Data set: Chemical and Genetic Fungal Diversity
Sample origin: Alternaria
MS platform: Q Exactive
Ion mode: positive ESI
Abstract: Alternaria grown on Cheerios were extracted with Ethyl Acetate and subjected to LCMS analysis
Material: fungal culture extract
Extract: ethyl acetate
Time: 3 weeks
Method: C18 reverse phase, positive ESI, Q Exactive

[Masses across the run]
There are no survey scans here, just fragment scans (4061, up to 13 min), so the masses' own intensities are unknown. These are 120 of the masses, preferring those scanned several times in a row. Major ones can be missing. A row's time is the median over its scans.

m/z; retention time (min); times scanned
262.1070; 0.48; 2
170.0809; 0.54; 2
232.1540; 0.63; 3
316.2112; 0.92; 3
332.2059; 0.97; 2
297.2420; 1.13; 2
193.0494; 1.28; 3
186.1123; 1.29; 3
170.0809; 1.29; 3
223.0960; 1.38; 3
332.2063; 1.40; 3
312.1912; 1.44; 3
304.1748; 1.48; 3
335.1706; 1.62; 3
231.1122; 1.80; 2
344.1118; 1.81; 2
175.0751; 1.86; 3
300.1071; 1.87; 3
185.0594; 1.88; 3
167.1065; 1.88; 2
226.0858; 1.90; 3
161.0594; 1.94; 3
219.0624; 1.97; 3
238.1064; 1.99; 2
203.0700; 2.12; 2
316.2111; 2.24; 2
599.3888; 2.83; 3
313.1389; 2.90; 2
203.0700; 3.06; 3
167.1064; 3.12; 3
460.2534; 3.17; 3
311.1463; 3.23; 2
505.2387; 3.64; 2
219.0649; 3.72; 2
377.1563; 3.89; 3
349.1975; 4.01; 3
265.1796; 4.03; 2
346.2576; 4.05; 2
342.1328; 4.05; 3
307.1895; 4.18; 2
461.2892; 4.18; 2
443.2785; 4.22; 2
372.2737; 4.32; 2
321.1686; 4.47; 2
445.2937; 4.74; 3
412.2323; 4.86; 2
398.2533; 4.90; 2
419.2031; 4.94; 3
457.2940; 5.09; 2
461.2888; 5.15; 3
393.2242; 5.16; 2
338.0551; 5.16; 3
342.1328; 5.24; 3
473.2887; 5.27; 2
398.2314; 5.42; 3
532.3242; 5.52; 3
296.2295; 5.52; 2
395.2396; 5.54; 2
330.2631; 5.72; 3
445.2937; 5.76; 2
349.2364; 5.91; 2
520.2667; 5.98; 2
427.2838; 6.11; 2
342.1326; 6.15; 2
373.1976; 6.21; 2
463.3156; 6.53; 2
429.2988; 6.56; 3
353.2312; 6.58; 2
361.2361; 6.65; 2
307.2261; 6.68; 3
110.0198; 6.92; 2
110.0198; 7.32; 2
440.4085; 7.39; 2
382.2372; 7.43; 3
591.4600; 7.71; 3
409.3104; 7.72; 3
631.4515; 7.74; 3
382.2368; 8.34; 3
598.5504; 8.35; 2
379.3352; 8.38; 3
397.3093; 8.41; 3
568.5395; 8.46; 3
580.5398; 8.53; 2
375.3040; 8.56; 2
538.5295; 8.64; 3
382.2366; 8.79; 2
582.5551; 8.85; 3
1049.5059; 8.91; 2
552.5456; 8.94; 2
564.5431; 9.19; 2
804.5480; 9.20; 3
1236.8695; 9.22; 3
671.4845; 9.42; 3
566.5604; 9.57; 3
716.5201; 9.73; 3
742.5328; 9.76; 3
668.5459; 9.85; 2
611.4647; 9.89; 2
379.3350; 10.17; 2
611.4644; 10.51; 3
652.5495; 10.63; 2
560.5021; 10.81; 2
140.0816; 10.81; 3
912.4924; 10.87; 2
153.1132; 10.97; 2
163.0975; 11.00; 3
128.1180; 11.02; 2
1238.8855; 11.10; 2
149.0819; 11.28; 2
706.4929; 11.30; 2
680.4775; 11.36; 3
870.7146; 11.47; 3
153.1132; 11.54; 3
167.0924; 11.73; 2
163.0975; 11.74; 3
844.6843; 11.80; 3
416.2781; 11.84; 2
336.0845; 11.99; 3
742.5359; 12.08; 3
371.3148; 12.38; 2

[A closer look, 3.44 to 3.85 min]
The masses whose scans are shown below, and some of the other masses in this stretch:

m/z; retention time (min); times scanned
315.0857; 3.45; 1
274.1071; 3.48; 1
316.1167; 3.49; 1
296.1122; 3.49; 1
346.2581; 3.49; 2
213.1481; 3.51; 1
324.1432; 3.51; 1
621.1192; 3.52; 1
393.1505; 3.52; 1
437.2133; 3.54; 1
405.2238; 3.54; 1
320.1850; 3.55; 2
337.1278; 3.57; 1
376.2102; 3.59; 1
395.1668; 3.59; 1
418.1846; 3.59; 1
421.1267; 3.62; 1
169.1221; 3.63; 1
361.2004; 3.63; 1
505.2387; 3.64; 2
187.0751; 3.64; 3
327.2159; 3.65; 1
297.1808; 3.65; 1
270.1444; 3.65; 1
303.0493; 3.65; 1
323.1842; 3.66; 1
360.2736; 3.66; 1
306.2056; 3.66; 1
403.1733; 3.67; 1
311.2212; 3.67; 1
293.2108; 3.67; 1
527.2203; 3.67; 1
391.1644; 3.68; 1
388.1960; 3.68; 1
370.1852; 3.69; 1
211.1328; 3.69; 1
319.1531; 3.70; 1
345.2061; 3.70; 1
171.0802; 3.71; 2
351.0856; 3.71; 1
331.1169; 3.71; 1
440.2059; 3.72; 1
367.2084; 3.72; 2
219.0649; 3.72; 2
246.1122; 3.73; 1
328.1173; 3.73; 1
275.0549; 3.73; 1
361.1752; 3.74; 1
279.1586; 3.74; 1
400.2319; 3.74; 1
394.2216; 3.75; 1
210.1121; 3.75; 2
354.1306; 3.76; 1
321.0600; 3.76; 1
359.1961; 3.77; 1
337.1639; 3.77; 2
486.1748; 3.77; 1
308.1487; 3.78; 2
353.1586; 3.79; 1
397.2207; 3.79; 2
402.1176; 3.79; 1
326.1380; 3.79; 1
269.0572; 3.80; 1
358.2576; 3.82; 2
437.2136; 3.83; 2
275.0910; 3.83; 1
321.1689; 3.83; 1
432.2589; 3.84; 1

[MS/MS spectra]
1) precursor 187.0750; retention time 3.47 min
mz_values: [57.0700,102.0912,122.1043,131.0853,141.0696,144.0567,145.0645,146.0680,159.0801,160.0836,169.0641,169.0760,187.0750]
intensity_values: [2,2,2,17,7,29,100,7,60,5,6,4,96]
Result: Composition C12H11O2+; not identified further.
Peak assignments:
- 187.0750 precursor
- 169.0641 C12H9O+ (H2O lost)
- 159.0801 C11H11O+ (CO lost)
- 145.0645 C10H9O+ (C2H2O lost)
- 144.0567 C10H8O+•
- 141.0696 C11H9+ (CH2O2 lost)
- 131.0853 C10H11+ (C2O2 lost)

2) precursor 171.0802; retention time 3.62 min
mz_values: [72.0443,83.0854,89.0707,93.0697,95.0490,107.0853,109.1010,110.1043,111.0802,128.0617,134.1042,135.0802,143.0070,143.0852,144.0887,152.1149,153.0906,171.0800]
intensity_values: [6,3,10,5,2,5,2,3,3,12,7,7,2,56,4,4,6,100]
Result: C12H11O+; most likely C12H10O as [M+H]+. No structure assigned.
Peak assignments:
- 171.0800 precursor
- 143.0852 C11H11+ (CO lost)
- 128.0617 C10H8+•
- 95.0490 C6H7O+ (C6H4 lost)

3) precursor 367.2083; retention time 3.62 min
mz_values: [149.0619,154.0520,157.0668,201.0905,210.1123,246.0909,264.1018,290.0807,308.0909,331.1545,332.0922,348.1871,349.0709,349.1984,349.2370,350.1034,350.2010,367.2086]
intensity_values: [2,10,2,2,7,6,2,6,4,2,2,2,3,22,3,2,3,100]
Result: Tentative composition C18H32NaO6+.

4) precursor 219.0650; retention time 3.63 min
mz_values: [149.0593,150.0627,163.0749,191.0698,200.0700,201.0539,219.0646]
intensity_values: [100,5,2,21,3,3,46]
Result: Composition C12H11O4+; not identified further.
Peak assignments:
- 219.0646 precursor
- 191.0698 C11H11O3+ (CO lost)
- 149.0593 C9H9O2+ (C3H2O2 lost)

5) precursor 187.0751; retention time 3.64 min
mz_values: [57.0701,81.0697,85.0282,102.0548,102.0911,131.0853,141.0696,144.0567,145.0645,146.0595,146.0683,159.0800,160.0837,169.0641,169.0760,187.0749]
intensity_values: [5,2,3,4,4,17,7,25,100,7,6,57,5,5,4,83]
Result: Composition C12H11O2+; not identified further.
Peak assignments:
- 187.0749 precursor
- 169.0641 C12H9O+ (H2O lost)
- 159.0800 C11H11O+ (CO lost)
- 145.0645 C10H9O+ (C2H2O lost)
- 144.0567 C10H8O+•
- 141.0696 C11H9+ (CH2O2 lost)
- 131.0853 C10H11+ (C2O2 lost)

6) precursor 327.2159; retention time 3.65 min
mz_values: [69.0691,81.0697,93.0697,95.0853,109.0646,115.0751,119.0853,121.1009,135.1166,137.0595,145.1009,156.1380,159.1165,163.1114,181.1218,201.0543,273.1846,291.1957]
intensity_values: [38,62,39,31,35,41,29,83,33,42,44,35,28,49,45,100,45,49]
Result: Tentative composition C18H31O5+.
Peak assignments:
- 291.1957 C18H27O3+ (2 H2O lost)
- 273.1846 C18H25O2+ (3 H2O lost)
- 181.1218 C11H17O2+
- 163.1114 C11H15O+
- 159.1165 C12H15+
- 145.1009 C11H13+
- 137.0595 C8H9O2+
- 135.1166 C10H15+
- 119.0853 C9H11+
- 115.0751 C6H11O2+
- 109.0646 C7H9O+
- 95.0853 C7H11+
- 93.0697 C7H9+
- 81.0697 C6H9+
- 69.0691 C5H9+

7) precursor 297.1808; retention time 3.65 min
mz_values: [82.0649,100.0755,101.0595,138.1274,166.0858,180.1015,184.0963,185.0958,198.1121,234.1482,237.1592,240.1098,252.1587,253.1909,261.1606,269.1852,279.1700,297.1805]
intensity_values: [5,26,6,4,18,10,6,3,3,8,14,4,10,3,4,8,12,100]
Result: The ion is best explained as C15H25N2O4+.
Peak assignments:
- 297.1805 precursor
- 279.1700 C15H23N2O3+ (H2O lost)
- 269.1852 C14H25N2O3+ (CO lost)
- 253.1909 C14H25N2O2+ (CO2 lost)
- 252.1587 C14H22NO3+ (CH3NO lost)
- 240.1098 C11H16N2O4+•
- 237.1592 C13H21N2O2+ (C2H4O2 lost)
- 234.1482 C14H20NO2+ (CH5NO2 lost)
- 198.1121 C10H16NO3+ (C5H9NO lost)
- 185.0958 C13H13O+
- 184.0963 C9H14NO3+
- 180.1015 C10H14NO2+
- 166.0858 C9H12NO2+
- 138.1274 C9H16N+
- 101.0595 C5H9O2+
- 100.0755 C5H10NO+
- 82.0649 C5H8N+

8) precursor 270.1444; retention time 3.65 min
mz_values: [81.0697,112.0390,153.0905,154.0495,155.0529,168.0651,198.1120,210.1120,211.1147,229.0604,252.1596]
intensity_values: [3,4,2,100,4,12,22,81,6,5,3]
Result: Tentative composition C12H20N3O4+. The call may need more than this one scan.
Peak assignments:
- 210.1120 C11H16NO3+ (CH4N2O lost)
- 198.1120 C10H16NO3+ (C2H4N2O lost)
- 168.0651 C8H10NO3+
- 154.0495 C7H8NO3+

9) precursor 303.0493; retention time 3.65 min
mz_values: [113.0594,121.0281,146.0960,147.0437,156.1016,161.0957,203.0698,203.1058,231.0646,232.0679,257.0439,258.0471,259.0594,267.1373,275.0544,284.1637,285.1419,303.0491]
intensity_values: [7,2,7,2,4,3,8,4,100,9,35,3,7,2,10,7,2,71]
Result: Composition C15H11O7+; not identified further.
Peak assignments:
- 303.0491 precursor
- 275.0544 C14H11O6+ (CO lost)
- 259.0594 C14H11O5+ (CO2 lost)
- 257.0439 C14H9O5+ (CH2O2 lost)
- 231.0646 C13H11O4+ (C2O3 lost)
- 203.0698 C12H11O3+ (C3O4 lost)

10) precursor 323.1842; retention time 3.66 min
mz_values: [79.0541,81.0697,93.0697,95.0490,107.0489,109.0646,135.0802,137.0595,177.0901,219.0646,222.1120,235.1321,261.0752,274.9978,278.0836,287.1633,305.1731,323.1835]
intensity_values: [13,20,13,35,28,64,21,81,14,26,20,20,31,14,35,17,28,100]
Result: Composition C18H27O5+; not identified further.
Peak assignments:
- 323.1835 precursor
- 287.1633 C18H23O3+ (2 H2O lost)
- 235.1321 C14H19O3+ (C4H8O2 lost)
- 177.0901 C11H13O2+
- 137.0595 C8H9O2+
- 135.0802 C9H11O+
- 109.0646 C7H9O+
- 107.0489 C7H7O+
- 95.0490 C6H7O+
- 93.0697 C7H9+
- 81.0697 C6H9+
- 79.0541 C6H7+

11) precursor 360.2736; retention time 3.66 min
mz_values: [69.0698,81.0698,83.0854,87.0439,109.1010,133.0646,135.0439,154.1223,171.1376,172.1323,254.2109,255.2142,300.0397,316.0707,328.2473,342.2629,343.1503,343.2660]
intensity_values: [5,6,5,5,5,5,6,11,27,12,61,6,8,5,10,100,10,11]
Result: C19H38NO5+; most likely C19H37NO5 as [M+H]+. No structure assigned.
Peak assignments:
- 342.2629 C19H36NO4+ (H2O lost)
- 328.2473 C18H34NO4+ (CH4O lost)
- 254.2109 C15H28NO2+
- 172.1323 C9H18NO2+
- 171.1376 C10H19O2+
- 154.1223 C9H16NO+
- 135.0439 C8H7O2+
- 133.0646 C9H9O+
- 109.1010 C8H13+
- 87.0439 C4H7O2+
- 83.0854 C6H11+
- 81.0698 C6H9+
- 69.0698 C5H9+

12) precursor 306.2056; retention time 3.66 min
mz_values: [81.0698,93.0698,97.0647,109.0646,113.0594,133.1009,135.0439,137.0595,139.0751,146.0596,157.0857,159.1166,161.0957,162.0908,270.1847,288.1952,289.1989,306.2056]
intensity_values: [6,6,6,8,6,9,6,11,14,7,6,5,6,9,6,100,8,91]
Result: Composition C18H28NO3+; not identified further.
Peak assignments:
- 306.2056 precursor
- 288.1952 C18H26NO2+ (H2O lost)
- 270.1847 C18H24NO+ (2 H2O lost)
- 162.0908 C10H12NO+
- 161.0957 C11H13O+
- 159.1166 C12H15+
- 157.0857 C8H13O3+
- 146.0596 C9H8NO+
- 139.0751 C8H11O2+
- 137.0595 C8H9O2+
- 135.0439 C8H7O2+
- 133.1009 C10H13+
- 113.0594 C6H9O2+
- 109.0646 C7H9O+
- 97.0647 C6H9O+
- 93.0698 C7H9+
- 81.0698 C6H9+

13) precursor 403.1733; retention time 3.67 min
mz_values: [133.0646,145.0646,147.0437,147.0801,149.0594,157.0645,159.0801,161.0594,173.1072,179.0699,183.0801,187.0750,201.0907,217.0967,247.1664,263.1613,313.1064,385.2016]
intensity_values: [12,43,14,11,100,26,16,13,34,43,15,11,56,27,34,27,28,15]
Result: Small ions: 173.1072 C11H13N2+.

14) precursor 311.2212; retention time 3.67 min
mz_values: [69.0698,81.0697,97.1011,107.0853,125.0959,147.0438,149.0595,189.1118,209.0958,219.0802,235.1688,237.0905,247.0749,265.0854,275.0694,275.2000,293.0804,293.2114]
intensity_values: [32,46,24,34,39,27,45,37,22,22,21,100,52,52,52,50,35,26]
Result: Tentative composition C18H31O4+.
Peak assignments:
- 293.2114 C18H29O3+ (H2O lost)
- 275.2000 C18H27O2+ (2 H2O lost)
- 235.1688 C15H23O2+ (C3H8O2 lost)
- 189.1118 C9H17O4+
- 149.0595 C9H9O2+
- 147.0438 C9H7O2+
- 125.0959 C8H13O+
- 107.0853 C8H11+
- 97.1011 C7H13+
- 81.0697 C6H9+
- 69.0698 C5H9+

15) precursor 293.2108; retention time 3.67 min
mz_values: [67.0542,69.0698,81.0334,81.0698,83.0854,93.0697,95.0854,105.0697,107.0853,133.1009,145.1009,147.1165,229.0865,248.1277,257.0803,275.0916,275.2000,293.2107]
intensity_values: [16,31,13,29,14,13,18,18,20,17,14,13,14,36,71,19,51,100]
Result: Neutral losses: H2O to 275.2000. Small ions: 147.1165 C11H15+, 145.1009 C11H13+, 133.1009 C10H13+, 107.0853 C8H11+, 105.0697 C8H9+, 95.0854 C7H11+, 93.0697 C7H9+, 83.0854 C6H11+, 81.0698 C6H9+, 81.0334 C5H5O+, 69.0698 C5H9+, 67.0542 C5H7+.

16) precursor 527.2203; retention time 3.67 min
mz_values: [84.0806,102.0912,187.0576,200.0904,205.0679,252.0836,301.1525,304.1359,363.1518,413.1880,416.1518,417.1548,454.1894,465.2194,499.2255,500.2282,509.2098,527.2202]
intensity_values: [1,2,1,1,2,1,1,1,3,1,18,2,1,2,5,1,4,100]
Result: Tentative composition C22H36N2NaO11+.
Peak assignments:
- 527.2202 precursor
- 509.2098 C22H34N2NaO10+ (H2O lost)
- 499.2255 C21H36N2NaO10+ (CO lost)
- 465.2194 C21H34N2NaO8+ (CH2O3 lost)
- 416.1518 C16H27NNaO10+
- 413.1880 C17H30N2NaO8+
- 363.1518 C16H24N2NaO6+
- 304.1359 C11H23NNaO7+
- 301.1525 C15H22N2NaO3+
- 252.0836 C10H15NNaO5+
- 205.0679 C6H14NaO6+
- 200.0904 C9H14NO4+
- 187.0576 C6H12NaO5+
- 102.0912 C5H12NO+
- 84.0806 C5H10N+

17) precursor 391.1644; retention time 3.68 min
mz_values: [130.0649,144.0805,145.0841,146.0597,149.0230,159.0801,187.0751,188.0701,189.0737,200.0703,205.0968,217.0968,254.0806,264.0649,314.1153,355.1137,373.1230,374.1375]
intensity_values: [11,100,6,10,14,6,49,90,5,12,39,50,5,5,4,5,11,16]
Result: C23H23N2O4+; most likely C23H22N2O4 as [M+H]+. No structure assigned.
Peak assignments:
- 374.1375 C23H20NO4+ (NH3 lost)
- 264.0649 C16H10NO3+
- 254.0806 C15H12NO3+
- 217.0968 C12H13N2O2+
- 205.0968 C11H13N2O2+
- 200.0703 C12H10NO2+
- 188.0701 C11H10NO2+
- 187.0751 C12H11O2+
- 159.0801 C11H11O+
- 149.0230 C8H5O3+
- 146.0597 C9H8NO+
- 144.0805 C10H10N+
- 130.0649 C9H8N+

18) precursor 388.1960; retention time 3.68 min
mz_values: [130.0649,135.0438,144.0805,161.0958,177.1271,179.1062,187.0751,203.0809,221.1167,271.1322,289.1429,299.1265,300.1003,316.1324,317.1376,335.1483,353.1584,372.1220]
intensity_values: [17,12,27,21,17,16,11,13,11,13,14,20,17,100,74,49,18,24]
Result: Tentative composition C18H30NO8+.
Peak assignments:
- 353.1584 C18H25O7+ (H2O + NH3 lost)
- 335.1483 C18H23O6+ (2 H2O + NH3 lost)
- 317.1376 C18H21O5+
- 299.1265 C18H19O4+
- 289.1429 C17H21O4+
- 271.1322 C17H19O3+
- 221.1167 C13H17O3+
- 187.0751 C12H11O2+
- 179.1062 C11H15O2+
- 177.1271 C12H17O+
- 161.0958 C11H13O+
- 135.0438 C8H7O2+

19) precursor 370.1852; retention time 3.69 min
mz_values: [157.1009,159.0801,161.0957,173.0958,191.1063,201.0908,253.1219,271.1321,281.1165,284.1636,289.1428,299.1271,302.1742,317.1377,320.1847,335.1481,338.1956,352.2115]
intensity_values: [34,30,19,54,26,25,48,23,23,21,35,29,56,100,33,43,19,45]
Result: C18H28NO7+; most likely C18H24O7 as [M+NH4]+. No structure assigned.
Peak assignments:
- 335.1481 C18H23O6+ (H2O + NH3 lost)
- 317.1377 C18H21O5+ (2 H2O + NH3 lost)
- 299.1271 C18H19O4+
- 289.1428 C17H21O4+
- 281.1165 C18H17O3+
- 271.1321 C17H19O3+
- 253.1219 C17H17O2+
- 201.0908 C13H13O2+
- 191.1063 C12H15O2+
- 173.0958 C12H13O+
- 161.0957 C11H13O+
- 159.0801 C11H11O+
- 157.1009 C12H13+

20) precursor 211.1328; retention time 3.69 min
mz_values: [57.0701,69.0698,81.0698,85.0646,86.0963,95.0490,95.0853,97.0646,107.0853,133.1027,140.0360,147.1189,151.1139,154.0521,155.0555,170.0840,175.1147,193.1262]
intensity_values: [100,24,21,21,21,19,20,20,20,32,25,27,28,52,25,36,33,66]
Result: Small ions: 107.0853 C8H11+, 97.0646 C6H9O+, 95.0853 C7H11+, 95.0490 C6H7O+, 86.0963 C5H12N+, 85.0646 C5H9O+, 81.0698 C6H9+, 69.0698 C5H9+, 57.0701 C4H9+. Commonly read as 86.0963 (leucine or isoleucine immonium), though other structures fit.

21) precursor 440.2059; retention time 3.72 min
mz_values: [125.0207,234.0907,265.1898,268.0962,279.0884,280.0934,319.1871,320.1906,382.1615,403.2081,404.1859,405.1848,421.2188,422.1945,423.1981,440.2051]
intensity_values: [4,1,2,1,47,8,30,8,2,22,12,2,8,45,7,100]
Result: Tentative composition C25H30NO6+.
Peak assignments:
- 440.2051 precursor
- 422.1945 C25H28NO5+ (H2O lost)
- 404.1859 C25H26NO4+ (2 H2O lost)
- 279.0884 C17H13NO3+•

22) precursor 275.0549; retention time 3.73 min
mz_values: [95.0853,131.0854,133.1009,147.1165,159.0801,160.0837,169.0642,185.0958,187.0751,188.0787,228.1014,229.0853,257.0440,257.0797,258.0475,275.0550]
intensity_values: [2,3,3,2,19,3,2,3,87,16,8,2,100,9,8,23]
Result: Tentative composition C14H11O6+.
Peak assignments:
- 275.0550 precursor
- 257.0440 C14H9O5+ (H2O lost)
- 187.0751 C12H11O2+ (C2O4 lost)
- 159.0801 C11H11O+

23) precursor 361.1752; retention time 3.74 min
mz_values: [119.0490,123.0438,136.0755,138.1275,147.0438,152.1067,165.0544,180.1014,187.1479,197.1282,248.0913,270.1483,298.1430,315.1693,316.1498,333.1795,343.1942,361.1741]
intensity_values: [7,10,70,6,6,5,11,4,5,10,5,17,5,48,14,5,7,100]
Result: Tentative composition C19H25N2O5+.
Peak assignments:
- 361.1741 precursor
- 333.1795 C18H25N2O4+ (CO lost)
- 315.1693 C18H23N2O3+ (CH2O2 lost)
- 298.1430 C18H20NO3+ (CH5NO2 lost)
- 270.1483 C17H20NO2+ (C2H5NO3 lost)
- 248.0913 C13H14NO4+
- 197.1282 C10H17N2O2+
- 187.1479 C14H19+
- 180.1014 C10H14NO2+
- 165.0544 C9H9O3+
- 152.1067 C9H14NO+
- 147.0438 C9H7O2+
- 138.1275 C9H16N+
- 136.0755 C8H10NO+
- 123.0438 C7H7O2+
- 119.0490 C8H7O+

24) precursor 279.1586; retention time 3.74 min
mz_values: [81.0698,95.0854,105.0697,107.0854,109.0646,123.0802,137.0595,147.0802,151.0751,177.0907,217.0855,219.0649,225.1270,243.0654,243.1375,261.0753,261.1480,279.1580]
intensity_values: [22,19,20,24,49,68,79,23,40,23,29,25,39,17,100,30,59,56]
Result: Composition C16H23O4+; not identified further.
Peak assignments:
- 279.1580 precursor
- 261.1480 C16H21O3+ (H2O lost)
- 243.1375 C16H19O2+ (2 H2O lost)
- 225.1270 C16H17O+ (3 H2O lost)
- 217.0855 C13H13O3+
- 177.0907 C11H13O2+
- 151.0751 C9H11O2+
- 147.0802 C10H11O+
- 137.0595 C8H9O2+
- 123.0802 C8H11O+
- 109.0646 C7H9O+
- 107.0854 C8H11+
- 105.0697 C8H9+
- 95.0854 C7H11+
- 81.0698 C6H9+

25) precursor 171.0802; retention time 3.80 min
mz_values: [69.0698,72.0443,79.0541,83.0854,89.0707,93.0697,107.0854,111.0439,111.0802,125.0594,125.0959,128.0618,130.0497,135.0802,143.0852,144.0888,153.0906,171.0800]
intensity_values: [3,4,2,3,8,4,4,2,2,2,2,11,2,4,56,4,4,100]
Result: C12H11O+; most likely C12H10O as [M+H]+. No structure assigned.
Peak assignments:
- 171.0800 precursor
- 143.0852 C11H11+ (CO lost)
- 128.0618 C10H8+•

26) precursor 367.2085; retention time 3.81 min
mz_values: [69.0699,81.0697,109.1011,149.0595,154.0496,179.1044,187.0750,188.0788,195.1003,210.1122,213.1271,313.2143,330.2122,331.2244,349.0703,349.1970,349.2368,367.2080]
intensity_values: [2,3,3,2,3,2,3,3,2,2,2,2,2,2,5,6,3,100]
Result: Tentative composition C18H32NaO6+.
Peak assignments:
- 367.2080 precursor
- 349.1970 C18H30NaO5+ (H2O lost)
- 213.1271 C15H17O+
- 195.1003 C11H15O3+
- 187.0750 C12H11O2+
- 179.1044 C9H16NaO2+
- 149.0595 C9H9O2+
- 109.1011 C8H13+
- 81.0697 C6H9+
- 69.0699 C5H9+

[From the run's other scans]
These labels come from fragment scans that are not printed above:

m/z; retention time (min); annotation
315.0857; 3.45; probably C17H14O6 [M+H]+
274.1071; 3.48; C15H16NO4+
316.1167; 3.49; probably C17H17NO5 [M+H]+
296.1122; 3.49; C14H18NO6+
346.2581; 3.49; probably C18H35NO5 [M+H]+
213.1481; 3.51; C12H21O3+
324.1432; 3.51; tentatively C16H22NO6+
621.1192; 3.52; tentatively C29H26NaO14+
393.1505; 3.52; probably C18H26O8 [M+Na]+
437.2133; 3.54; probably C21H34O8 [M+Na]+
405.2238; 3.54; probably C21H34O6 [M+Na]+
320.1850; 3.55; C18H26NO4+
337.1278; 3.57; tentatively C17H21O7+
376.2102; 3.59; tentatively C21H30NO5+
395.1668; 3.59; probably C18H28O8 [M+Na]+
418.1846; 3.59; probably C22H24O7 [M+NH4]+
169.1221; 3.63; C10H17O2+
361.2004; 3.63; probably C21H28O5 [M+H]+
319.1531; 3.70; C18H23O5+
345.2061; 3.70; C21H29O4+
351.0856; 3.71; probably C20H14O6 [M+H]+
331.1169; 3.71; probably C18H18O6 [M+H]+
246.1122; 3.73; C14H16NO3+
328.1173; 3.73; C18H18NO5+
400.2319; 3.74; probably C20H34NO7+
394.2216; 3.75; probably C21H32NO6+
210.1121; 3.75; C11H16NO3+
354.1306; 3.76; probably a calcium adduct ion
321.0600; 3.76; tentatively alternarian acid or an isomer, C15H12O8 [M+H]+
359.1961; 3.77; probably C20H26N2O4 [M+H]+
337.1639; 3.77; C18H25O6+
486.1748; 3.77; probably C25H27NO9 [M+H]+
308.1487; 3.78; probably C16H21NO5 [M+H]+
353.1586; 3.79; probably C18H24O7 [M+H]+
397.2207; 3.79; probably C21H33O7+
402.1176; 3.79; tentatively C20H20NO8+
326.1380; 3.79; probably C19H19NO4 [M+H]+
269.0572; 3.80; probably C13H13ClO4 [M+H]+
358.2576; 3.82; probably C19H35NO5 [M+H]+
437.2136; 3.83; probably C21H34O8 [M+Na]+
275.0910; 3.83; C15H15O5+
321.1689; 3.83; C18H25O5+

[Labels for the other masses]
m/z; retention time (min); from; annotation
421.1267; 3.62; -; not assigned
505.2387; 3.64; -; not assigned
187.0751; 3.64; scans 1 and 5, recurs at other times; C12H11O2+ (perhaps background, or a peak's tail)
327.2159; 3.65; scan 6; tentatively C18H31O5+
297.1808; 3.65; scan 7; C15H25N2O4+
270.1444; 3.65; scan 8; tentatively C12H20N3O4+
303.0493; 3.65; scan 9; C15H11O7+
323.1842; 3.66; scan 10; C18H27O5+
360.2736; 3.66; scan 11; probably C19H37NO5 [M+H]+
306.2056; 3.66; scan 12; C18H28NO3+
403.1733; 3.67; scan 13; not assigned
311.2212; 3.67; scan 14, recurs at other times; tentatively C18H31O4+ (perhaps background, or a peak's tail)
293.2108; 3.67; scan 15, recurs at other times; not assigned (perhaps background, or a peak's tail)
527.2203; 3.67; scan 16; tentatively C22H36N2NaO11+
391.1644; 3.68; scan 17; probably C23H22N2O4 [M+H]+
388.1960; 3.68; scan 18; tentatively C18H30NO8+
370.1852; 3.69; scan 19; probably C18H24O7 [M+NH4]+
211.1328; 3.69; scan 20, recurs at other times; not assigned (perhaps background, or a peak's tail)
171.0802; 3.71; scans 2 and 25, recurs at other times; probably C12H10O [M+H]+ (perhaps background, or a peak's tail)
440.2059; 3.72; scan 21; tentatively C25H30NO6+
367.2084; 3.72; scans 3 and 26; tentatively C18H32NaO6+
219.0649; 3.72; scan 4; C12H11O4+
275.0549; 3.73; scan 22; tentatively C14H11O6+
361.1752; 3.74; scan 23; tentatively C19H25N2O5+
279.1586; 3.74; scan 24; C16H23O4+
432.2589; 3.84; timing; probably [M+NH4]+ of the molecule that gives 437.2136 (C21H34O8)

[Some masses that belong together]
- At 3.83 min, 2 masses probably come from one molecule, C21H34O8: 437.2136 [M+Na]+ and 432.2589 [M+NH4]+.